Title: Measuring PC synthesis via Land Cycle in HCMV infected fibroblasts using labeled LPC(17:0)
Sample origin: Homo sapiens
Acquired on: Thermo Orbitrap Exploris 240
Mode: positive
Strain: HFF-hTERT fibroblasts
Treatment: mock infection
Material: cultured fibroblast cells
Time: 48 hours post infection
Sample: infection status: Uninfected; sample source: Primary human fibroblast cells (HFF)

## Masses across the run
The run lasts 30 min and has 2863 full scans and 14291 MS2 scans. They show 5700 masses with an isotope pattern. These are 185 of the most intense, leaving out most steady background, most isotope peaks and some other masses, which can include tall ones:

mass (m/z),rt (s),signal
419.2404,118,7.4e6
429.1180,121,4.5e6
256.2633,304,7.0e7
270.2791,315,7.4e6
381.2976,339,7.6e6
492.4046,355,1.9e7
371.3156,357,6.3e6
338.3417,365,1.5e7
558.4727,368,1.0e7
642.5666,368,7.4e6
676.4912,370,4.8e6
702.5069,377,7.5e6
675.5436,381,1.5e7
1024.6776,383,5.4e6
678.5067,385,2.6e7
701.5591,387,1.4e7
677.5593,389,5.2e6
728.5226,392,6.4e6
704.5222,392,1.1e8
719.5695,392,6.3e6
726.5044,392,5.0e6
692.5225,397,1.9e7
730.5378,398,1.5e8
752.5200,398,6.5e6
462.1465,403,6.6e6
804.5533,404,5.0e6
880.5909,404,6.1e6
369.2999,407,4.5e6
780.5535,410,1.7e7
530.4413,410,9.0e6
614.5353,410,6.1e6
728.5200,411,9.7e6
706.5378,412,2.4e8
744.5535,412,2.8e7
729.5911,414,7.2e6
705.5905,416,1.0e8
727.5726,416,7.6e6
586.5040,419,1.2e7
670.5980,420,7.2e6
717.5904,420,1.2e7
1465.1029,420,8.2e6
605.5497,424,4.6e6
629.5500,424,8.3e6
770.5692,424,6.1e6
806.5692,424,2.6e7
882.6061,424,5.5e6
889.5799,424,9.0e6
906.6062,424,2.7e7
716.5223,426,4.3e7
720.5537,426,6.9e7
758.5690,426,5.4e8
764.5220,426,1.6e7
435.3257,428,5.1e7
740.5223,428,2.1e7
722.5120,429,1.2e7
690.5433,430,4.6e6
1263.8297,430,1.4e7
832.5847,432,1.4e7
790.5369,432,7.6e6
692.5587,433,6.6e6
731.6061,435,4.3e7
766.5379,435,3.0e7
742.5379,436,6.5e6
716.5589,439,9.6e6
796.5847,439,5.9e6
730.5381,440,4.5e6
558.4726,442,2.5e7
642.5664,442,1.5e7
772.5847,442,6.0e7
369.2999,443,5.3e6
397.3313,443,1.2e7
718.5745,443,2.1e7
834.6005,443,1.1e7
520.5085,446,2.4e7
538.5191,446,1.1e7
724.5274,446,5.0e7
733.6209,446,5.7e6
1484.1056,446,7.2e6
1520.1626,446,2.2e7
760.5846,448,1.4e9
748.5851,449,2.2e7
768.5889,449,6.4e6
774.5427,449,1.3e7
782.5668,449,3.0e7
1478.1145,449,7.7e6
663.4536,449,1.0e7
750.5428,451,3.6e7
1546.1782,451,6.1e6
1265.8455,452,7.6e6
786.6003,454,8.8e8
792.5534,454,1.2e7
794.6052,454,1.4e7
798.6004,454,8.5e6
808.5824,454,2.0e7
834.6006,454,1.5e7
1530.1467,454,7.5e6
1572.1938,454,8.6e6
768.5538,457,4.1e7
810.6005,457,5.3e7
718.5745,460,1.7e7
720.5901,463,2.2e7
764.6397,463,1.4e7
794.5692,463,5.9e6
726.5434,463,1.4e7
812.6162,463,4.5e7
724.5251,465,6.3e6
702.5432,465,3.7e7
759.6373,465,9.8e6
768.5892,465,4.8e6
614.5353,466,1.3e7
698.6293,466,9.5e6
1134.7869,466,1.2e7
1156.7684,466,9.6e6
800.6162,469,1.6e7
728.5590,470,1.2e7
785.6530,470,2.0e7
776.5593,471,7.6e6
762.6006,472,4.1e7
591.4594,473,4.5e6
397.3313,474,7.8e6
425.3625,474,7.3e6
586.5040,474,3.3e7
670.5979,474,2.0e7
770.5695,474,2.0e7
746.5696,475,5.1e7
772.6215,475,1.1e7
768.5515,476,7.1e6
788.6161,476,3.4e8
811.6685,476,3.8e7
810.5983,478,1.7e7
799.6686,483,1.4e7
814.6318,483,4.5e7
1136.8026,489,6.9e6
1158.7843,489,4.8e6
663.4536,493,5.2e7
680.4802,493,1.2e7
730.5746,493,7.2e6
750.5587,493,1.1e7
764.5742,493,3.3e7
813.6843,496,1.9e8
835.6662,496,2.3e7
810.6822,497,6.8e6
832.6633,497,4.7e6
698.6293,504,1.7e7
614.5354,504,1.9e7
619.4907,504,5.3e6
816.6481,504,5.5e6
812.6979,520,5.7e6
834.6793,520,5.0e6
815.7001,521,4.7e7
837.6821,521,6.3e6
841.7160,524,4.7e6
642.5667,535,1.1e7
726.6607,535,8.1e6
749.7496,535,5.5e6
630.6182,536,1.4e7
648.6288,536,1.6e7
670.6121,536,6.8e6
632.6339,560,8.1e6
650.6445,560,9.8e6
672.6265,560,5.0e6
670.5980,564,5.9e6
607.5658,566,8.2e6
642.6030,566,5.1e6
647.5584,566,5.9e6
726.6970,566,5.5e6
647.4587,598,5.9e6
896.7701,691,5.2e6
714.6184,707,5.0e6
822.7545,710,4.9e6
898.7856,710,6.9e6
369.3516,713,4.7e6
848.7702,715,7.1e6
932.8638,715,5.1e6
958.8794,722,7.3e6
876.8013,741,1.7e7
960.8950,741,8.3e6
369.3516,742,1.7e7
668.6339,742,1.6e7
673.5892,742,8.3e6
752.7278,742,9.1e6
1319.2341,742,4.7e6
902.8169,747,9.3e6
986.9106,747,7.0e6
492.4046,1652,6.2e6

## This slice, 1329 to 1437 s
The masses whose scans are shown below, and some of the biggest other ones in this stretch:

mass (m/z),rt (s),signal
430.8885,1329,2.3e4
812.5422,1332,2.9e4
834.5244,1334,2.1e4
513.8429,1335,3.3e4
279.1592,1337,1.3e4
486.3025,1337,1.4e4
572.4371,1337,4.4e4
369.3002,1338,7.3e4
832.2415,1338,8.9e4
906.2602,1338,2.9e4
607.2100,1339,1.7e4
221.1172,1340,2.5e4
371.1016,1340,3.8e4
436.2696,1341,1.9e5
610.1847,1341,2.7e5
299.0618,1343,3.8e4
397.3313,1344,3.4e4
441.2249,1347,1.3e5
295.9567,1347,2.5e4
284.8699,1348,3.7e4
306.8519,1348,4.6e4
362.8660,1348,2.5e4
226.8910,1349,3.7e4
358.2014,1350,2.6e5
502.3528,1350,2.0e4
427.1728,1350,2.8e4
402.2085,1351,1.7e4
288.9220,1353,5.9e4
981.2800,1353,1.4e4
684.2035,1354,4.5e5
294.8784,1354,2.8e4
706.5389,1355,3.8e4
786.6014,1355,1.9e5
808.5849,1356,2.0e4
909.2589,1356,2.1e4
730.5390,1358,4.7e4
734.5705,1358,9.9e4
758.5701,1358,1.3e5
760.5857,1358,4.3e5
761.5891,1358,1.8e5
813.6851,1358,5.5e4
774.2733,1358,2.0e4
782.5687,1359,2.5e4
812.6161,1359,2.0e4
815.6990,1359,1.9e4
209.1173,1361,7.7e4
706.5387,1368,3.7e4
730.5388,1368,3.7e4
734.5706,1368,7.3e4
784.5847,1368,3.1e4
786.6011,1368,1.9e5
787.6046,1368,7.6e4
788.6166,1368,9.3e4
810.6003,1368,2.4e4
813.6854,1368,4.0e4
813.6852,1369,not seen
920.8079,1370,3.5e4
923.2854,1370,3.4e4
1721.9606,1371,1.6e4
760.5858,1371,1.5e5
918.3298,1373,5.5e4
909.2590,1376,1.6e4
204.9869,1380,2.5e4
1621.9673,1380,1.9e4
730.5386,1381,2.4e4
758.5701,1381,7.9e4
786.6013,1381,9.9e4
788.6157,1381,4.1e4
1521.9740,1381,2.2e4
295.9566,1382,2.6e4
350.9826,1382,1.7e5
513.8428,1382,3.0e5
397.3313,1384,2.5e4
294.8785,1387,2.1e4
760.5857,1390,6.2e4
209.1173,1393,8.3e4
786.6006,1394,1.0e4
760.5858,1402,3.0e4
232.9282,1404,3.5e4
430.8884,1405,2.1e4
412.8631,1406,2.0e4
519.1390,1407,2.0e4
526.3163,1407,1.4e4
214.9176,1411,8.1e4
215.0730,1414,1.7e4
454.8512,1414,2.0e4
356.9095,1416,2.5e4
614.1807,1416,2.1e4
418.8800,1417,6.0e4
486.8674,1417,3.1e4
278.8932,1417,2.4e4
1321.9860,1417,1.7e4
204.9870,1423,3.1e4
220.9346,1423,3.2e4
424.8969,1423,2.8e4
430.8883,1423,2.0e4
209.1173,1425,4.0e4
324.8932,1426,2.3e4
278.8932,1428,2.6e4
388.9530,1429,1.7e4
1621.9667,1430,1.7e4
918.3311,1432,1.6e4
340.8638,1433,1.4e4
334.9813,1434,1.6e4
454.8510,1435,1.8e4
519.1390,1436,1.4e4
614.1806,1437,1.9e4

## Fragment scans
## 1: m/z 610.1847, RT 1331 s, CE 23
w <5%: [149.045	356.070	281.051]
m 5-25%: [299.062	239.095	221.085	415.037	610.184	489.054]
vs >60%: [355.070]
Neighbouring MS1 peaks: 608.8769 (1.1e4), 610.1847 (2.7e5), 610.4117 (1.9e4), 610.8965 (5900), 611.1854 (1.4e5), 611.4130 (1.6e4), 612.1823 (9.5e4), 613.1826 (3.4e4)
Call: Reads as siloxane background ion.

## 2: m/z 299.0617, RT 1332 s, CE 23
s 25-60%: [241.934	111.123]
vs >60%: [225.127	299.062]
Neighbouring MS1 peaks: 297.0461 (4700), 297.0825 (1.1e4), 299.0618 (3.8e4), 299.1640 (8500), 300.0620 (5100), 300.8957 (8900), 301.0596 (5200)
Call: Tentative composition C20H12OP+. May be an in-source fragment.

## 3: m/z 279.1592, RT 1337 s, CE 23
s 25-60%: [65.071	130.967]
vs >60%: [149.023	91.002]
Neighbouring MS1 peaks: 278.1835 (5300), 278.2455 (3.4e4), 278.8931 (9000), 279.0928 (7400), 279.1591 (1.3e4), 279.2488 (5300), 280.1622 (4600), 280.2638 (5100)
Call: Composition C16H23O4+; not identified further. Likely class: Benzene and substituted derivatives.
Assigned peaks:
91.002: C2H3O4+ (loss of C14H20)
149.023: C8H5O3+ (loss of C8H18O)

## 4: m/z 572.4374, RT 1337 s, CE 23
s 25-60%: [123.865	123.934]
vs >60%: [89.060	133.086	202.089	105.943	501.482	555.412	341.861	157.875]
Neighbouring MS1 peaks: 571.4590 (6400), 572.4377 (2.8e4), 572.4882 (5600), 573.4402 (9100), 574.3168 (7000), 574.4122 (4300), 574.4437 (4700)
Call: Tentative composition C28H62NO10+. A better scan would help confirm this. Some main peaks are unassigned, so the spectrum may be mixed.

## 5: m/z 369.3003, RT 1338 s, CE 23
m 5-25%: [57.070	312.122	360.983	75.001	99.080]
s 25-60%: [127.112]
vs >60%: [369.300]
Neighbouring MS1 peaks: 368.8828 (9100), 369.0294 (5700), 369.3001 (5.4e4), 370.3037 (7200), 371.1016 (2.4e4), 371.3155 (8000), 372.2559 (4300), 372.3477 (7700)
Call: Tentative composition C22H41O4+.
Possible structures for C22H40O4 [M+H]+ (probability):
[2-(2-methylheptanoyloxy)cyclohexyl] 2-methylheptanoate, CCCCCC(C)C(=O)OC1CCCCC1OC(=O)C(C)CCCCC: 0.19
[2-(2-ethylhexanoyloxy)cyclohexyl] 2-ethylhexanoate, CCCCC(CC)C(=O)OC1CCCCC1OC(=O)C(CC)CCCC: 0.05
something else: 0.76
Assigned peaks:
57.070: C4H9+
99.080: C6H11O+
127.112: C8H15O+
369.300: C22H41O4+ precursor

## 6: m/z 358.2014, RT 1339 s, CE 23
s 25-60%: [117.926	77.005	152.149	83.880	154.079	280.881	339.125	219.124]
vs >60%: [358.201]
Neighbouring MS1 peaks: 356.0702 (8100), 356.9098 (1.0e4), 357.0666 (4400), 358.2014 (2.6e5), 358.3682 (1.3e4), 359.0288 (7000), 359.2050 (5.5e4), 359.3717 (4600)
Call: Composition C21H28NO4+; not identified further. A better scan would help confirm this.

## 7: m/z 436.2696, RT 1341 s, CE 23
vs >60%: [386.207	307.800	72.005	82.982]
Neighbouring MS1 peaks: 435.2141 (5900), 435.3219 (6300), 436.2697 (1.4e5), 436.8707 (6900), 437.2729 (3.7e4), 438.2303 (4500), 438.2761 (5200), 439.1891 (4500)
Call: Tentative composition C24H38NO6+. Some main peaks are unassigned, so the spectrum may be mixed.

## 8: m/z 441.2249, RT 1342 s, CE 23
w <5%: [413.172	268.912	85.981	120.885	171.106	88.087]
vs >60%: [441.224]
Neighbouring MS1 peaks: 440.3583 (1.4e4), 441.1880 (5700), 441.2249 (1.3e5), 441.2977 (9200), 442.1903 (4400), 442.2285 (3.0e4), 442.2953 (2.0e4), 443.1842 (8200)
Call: Tentative composition C24H34NaO6+. A better scan would help confirm this.

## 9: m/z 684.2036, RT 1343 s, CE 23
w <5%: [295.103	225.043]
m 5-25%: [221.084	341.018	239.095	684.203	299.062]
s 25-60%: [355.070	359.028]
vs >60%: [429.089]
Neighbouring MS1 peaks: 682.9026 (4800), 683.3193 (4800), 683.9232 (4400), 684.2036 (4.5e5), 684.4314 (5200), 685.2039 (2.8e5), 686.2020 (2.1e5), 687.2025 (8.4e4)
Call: Reads as siloxane background ion.

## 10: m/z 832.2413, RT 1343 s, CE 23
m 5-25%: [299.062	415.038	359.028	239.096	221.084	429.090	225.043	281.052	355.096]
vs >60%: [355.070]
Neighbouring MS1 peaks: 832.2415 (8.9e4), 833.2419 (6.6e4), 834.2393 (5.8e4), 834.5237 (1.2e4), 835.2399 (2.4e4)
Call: Reads as siloxane background ion.

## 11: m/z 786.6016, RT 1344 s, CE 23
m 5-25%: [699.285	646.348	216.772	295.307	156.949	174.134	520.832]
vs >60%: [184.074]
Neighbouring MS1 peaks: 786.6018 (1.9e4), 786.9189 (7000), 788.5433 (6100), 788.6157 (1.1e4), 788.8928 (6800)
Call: Level 3: PC 36:2 | C44H84NO8P | [M+H]+.
Assigned peaks:
184.074: C5H15NO4P+

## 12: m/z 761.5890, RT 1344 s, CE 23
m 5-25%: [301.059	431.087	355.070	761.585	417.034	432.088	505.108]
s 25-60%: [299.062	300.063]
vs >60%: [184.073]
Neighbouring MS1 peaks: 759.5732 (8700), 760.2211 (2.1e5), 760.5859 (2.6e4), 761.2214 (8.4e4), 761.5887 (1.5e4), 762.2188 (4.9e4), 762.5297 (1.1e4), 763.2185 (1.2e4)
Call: Composition C42H83NO8P+; not identified further. What was isolated is the M+1 isotope of that ion. The spectrum may be mixed.

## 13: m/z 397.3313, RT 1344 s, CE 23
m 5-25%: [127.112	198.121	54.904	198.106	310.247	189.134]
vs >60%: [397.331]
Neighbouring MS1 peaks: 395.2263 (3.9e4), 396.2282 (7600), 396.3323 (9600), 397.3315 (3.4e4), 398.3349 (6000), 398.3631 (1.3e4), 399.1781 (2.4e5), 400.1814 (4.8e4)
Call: Tentative composition C24H45O4+.

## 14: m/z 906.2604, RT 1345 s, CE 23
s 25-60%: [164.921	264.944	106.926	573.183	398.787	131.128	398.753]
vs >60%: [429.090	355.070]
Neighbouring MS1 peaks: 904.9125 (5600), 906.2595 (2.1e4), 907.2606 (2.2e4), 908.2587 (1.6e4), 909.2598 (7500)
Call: Reads as siloxane background ion. A better scan would help confirm this.

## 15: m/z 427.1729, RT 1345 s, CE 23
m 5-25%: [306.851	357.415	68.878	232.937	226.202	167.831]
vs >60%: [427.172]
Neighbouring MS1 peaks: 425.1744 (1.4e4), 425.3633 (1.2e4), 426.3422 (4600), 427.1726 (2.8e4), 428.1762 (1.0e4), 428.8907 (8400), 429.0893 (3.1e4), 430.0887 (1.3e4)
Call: Tentative composition C22H28NaO7+. Another ion of the same compound would help confirm this.

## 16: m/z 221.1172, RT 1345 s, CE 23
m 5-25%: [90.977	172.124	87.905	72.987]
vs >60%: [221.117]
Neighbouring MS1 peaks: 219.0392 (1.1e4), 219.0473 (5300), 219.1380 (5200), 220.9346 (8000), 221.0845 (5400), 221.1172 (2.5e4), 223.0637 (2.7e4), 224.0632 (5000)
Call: Tentative composition C13H17O3+. May be an in-source fragment.

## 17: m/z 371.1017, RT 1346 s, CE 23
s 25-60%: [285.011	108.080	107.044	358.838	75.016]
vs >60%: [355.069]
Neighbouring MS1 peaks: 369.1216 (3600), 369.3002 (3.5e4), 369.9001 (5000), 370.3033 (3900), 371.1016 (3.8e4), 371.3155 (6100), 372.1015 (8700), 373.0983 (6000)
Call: Reads as siloxane background ion. A better scan would help confirm this.

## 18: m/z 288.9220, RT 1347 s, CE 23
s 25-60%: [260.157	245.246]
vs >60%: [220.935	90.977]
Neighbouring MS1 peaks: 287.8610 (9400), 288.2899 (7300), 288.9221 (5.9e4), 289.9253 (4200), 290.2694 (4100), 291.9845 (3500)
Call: Reads as inorganic or metal-containing ion. A better scan would help confirm this.

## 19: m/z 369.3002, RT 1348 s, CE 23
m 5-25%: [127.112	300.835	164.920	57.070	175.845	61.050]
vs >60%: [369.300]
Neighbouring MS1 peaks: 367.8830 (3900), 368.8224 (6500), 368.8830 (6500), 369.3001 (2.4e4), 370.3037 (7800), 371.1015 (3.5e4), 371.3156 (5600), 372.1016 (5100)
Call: Tentative composition C22H41O4+. A better scan would help confirm this.

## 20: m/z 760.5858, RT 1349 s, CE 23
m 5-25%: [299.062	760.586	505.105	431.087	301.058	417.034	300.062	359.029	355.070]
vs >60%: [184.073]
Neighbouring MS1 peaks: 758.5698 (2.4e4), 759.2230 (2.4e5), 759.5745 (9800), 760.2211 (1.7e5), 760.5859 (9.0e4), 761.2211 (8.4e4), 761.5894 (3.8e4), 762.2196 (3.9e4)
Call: C42H83NO8P+; most likely C42H82NO8P as [M+H]+. No structure assigned.
Assigned peaks:
184.073: C5H15NO4P+
760.586: C42H83NO8P+ precursor

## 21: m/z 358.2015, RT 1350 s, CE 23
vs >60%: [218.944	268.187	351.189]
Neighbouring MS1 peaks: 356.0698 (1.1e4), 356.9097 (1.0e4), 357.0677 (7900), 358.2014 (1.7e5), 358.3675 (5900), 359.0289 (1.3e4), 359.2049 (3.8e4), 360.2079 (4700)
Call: Tentative composition C21H28NO4+. A better scan would help confirm this.

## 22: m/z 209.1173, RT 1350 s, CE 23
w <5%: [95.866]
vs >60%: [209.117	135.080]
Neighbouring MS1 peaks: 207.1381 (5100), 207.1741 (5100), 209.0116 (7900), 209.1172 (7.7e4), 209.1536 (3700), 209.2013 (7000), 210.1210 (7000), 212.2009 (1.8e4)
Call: Composition C12H17O3+; not identified further. A better scan would help confirm this.
Assigned peaks:
135.080: C9H11O+ (loss of C3H6O2)
209.117: C12H17O3+ precursor

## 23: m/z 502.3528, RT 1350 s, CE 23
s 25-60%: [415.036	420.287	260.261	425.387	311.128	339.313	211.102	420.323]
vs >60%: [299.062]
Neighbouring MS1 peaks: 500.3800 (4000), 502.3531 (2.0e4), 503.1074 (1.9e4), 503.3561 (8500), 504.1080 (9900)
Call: Reads as siloxane background ion. A better scan would help confirm this.

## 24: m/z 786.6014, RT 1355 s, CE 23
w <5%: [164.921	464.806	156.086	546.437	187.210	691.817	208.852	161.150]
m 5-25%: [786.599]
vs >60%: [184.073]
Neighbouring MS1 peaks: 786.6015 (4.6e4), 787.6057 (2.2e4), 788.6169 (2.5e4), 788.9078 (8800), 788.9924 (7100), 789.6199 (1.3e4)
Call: Lipid: PC 36:2 (C44H84NO8P, [M+H]+).
Assigned peaks:
184.073: C5H15NO4P+
786.599: C44H85NO8P+ precursor

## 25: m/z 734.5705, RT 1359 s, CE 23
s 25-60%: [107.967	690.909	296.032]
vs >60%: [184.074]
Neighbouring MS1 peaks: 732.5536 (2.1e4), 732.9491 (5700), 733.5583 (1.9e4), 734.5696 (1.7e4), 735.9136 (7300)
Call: A weak lead: PC 32:0, C40H80NO8P, [M+H]+.

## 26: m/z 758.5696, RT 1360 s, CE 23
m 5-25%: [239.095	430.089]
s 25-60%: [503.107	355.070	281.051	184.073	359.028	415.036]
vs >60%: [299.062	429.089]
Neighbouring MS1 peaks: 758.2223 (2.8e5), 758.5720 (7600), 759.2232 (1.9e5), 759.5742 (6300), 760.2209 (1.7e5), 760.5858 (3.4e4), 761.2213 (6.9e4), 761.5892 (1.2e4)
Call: No confident formula. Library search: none. The spectrum may be mixed.

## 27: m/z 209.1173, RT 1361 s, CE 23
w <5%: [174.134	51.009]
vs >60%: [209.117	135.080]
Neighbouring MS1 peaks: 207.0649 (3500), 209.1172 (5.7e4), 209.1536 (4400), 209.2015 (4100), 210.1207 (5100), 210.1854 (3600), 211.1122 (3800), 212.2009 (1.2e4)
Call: Composition C12H17O3+; not identified further.
Assigned peaks:
135.080: C9H11O+ (loss of C3H6O2)
209.117: C12H17O3+ precursor

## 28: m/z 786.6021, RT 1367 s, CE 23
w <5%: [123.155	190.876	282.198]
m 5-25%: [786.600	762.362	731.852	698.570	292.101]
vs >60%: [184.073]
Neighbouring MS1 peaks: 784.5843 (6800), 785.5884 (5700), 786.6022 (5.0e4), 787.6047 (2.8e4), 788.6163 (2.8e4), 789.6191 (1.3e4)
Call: Level 3: PC 36:2 | C44H84NO8P | [M+H]+. Sum composition; the individual chains are not resolved.
Assigned peaks:
184.073: C5H15NO4P+
786.600: C44H85NO8P+ precursor

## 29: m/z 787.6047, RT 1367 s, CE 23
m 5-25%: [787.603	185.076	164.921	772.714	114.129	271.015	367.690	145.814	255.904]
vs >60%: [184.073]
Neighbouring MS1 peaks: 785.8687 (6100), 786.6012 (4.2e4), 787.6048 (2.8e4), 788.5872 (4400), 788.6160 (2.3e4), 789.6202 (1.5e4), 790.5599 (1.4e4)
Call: Composition C44H85NO8P+; not identified further. What was isolated is the M+1 isotope of that ion.

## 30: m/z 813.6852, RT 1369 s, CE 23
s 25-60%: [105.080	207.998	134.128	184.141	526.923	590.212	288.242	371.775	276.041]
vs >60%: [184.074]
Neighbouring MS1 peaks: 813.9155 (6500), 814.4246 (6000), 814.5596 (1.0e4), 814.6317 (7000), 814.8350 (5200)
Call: Fragments are those of a sphingomyelin. Mass fits SM 42:2;O2, C47H93N2O6P, as [M+H]+.
Assigned peaks:
184.074: C5H15NO4P+

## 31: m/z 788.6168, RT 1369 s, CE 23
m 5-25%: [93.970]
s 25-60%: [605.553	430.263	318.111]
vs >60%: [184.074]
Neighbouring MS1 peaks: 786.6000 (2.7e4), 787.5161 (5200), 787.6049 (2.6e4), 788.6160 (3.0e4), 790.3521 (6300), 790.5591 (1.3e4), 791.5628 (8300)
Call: Lipid: PC 36:1 (C44H86NO8P, [M+H]+).
Assigned peaks:
184.074: C5H15NO4P+
318.111: C13H21NO6P+
430.263: C26H39O3P+•
605.553: C42H71NO+•

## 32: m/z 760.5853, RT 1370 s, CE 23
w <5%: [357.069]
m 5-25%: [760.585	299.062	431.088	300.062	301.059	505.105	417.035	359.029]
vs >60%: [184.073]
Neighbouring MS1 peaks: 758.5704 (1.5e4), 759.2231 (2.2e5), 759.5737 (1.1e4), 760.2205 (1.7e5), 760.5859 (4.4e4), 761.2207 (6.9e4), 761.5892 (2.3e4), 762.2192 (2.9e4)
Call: C42H83NO8P+; most likely C42H82NO8P as [M+H]+. No structure assigned.
Assigned peaks:
184.073: C5H15NO4P+
760.585: C42H83NO8P+ precursor

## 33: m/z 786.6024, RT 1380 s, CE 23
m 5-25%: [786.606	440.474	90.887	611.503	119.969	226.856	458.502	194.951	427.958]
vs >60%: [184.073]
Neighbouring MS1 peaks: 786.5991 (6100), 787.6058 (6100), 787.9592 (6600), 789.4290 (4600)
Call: [M+H]+ of PC 36:2, C44H84NO8P (rule-based lipid annotation).
Assigned peaks:
184.073: C5H15NO4P+
786.606: C44H85NO8P+ precursor

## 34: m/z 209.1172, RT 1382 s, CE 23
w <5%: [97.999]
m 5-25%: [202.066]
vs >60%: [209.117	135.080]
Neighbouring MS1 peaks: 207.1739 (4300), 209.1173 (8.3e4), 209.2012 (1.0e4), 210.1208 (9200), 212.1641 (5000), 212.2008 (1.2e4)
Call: Composition C12H17O3+; not identified further.
Assigned peaks:
135.080: C9H11O+ (loss of C3H6O2)
209.117: C12H17O3+ precursor

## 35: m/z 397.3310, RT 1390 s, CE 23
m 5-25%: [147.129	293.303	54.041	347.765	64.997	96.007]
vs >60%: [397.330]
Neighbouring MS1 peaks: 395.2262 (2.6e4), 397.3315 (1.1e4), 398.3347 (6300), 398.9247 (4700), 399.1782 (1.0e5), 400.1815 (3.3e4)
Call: Tentative composition C24H45O4+. A better scan would help confirm this.

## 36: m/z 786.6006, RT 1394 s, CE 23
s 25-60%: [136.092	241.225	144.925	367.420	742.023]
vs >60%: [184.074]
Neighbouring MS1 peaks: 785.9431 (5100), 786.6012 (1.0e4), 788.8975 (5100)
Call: Lipid: PC 36:2 (C44H84NO8P, [M+H]+).
Assigned peaks:
184.074: C5H15NO4P+

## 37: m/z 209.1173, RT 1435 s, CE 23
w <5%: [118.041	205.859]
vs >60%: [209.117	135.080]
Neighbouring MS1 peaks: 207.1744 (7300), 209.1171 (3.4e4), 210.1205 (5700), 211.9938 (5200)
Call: Composition C12H17O3+; not identified further.
Assigned peaks:
135.080: C9H11O+ (loss of C3H6O2)
209.117: C12H17O3+ precursor

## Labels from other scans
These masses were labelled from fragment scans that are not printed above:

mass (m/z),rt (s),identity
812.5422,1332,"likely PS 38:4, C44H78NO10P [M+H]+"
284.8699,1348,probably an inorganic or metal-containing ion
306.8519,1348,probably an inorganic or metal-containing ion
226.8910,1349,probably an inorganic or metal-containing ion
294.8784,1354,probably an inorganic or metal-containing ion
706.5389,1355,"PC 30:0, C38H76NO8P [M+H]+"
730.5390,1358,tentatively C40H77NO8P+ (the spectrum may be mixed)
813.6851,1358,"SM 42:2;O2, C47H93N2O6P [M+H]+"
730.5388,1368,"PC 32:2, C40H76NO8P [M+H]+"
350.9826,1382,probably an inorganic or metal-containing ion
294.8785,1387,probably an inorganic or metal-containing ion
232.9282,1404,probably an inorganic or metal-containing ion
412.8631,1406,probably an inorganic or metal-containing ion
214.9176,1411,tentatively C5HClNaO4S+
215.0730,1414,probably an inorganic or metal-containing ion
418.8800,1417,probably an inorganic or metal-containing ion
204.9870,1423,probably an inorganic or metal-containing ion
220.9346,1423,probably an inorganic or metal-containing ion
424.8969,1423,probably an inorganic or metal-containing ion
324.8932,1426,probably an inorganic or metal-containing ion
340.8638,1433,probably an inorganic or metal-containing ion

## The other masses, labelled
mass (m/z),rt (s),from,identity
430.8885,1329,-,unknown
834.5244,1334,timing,probably [M+Na]+ of the molecule that gives 812.5422 (likely PS 38:4)
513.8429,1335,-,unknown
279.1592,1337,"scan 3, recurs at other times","C16H23O4+ (perhaps background, or a peak's tail)"
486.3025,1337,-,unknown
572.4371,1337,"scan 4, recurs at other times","tentatively C28H62NO10+ (the spectrum may be mixed) (perhaps background, or a peak's tail)"
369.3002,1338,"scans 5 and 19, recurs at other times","tentatively C22H41O4+ (perhaps background, or a peak's tail)"
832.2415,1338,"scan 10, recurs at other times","probably a siloxane background ion (perhaps background, or a peak's tail)"
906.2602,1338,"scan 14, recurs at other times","probably a siloxane background ion (perhaps background, or a peak's tail)"
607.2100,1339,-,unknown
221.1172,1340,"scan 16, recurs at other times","tentatively C13H17O3+ (perhaps background, or a peak's tail)"
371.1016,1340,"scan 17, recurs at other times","probably a siloxane background ion (perhaps background, or a peak's tail)"
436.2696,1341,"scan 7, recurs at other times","tentatively C24H38NO6+ (the spectrum may be mixed) (perhaps background, or a peak's tail)"
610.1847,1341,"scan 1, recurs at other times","probably a siloxane background ion (perhaps background, or a peak's tail)"
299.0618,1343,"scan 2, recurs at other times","tentatively C20H12OP+ (perhaps background, or a peak's tail)"
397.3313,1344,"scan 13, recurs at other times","tentatively C24H45O4+ (perhaps background, or a peak's tail)"
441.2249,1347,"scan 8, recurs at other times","tentatively C24H34NaO6+ (perhaps background, or a peak's tail)"
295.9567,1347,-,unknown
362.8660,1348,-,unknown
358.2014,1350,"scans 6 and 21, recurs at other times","probably C21H28NO4+ (perhaps background, or a peak's tail)"
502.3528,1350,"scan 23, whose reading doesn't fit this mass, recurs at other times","unknown (perhaps background, or a peak's tail)"
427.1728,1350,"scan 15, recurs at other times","tentatively C22H28NaO7+ (perhaps background, or a peak's tail)"
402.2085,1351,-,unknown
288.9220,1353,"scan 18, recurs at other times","probably an inorganic or metal-containing ion (perhaps background, or a peak's tail)"
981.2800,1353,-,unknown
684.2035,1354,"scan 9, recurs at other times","probably a siloxane background ion (perhaps background, or a peak's tail)"
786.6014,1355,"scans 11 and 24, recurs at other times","PC 36:2, C44H84NO8P [M+H]+ (perhaps background, or a peak's tail)"
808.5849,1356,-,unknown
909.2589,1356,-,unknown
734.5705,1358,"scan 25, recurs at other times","tentatively PC 32:0, C40H80NO8P [M+H]+ (perhaps background, or a peak's tail)"
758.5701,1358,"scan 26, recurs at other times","unknown (perhaps background, or a peak's tail)"
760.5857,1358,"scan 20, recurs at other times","probably C42H82NO8P [M+H]+ (perhaps background, or a peak's tail)"
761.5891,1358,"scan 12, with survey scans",probably an isotope peak of 760.5857
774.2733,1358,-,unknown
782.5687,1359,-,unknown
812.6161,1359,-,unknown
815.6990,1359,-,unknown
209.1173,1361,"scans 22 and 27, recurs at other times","probably C12H17O3+ (perhaps background, or a peak's tail)"
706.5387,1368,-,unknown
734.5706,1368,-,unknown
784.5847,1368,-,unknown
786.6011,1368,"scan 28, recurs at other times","PC 36:2, C44H84NO8P [M+H]+ (perhaps background, or a peak's tail)"
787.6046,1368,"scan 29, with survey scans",probably an isotope peak of 786.6011
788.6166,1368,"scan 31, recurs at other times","PC 36:1, C44H86NO8P [M+H]+ (perhaps background, or a peak's tail)"
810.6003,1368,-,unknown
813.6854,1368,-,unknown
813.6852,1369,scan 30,"SM 42:2;O2, C47H93N2O6P [M+H]+ (not in the survey scan, so doubtful)"
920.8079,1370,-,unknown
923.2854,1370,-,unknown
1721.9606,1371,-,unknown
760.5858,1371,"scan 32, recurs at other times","probably C42H82NO8P [M+H]+ (perhaps background, or a peak's tail)"
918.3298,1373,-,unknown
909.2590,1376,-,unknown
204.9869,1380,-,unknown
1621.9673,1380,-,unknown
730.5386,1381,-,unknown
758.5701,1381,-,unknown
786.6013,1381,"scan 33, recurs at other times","PC 36:2, C44H84NO8P [M+H]+ (perhaps background, or a peak's tail)"
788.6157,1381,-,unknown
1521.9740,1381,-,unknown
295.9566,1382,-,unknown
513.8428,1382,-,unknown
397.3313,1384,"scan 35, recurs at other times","tentatively C24H45O4+ (perhaps background, or a peak's tail)"
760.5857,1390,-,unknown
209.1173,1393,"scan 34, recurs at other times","C12H17O3+ (perhaps background, or a peak's tail)"
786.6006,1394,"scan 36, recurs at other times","PC 36:2, C44H84NO8P [M+H]+ (perhaps background, or a peak's tail)"
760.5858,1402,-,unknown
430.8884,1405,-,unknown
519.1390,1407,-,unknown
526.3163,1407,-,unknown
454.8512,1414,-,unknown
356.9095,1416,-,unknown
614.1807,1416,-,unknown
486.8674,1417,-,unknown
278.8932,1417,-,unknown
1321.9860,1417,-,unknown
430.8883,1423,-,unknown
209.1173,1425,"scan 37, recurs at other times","C12H17O3+ (perhaps background, or a peak's tail)"
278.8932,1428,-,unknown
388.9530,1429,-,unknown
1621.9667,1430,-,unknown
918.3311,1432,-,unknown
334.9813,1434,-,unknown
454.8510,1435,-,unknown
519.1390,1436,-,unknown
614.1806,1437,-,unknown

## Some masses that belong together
- At 1332 s, 2 masses probably come from one molecule, likely PS 38:4 (C44H78NO10P): 812.5422 [M+H]+ and 834.5244 [M+Na]+.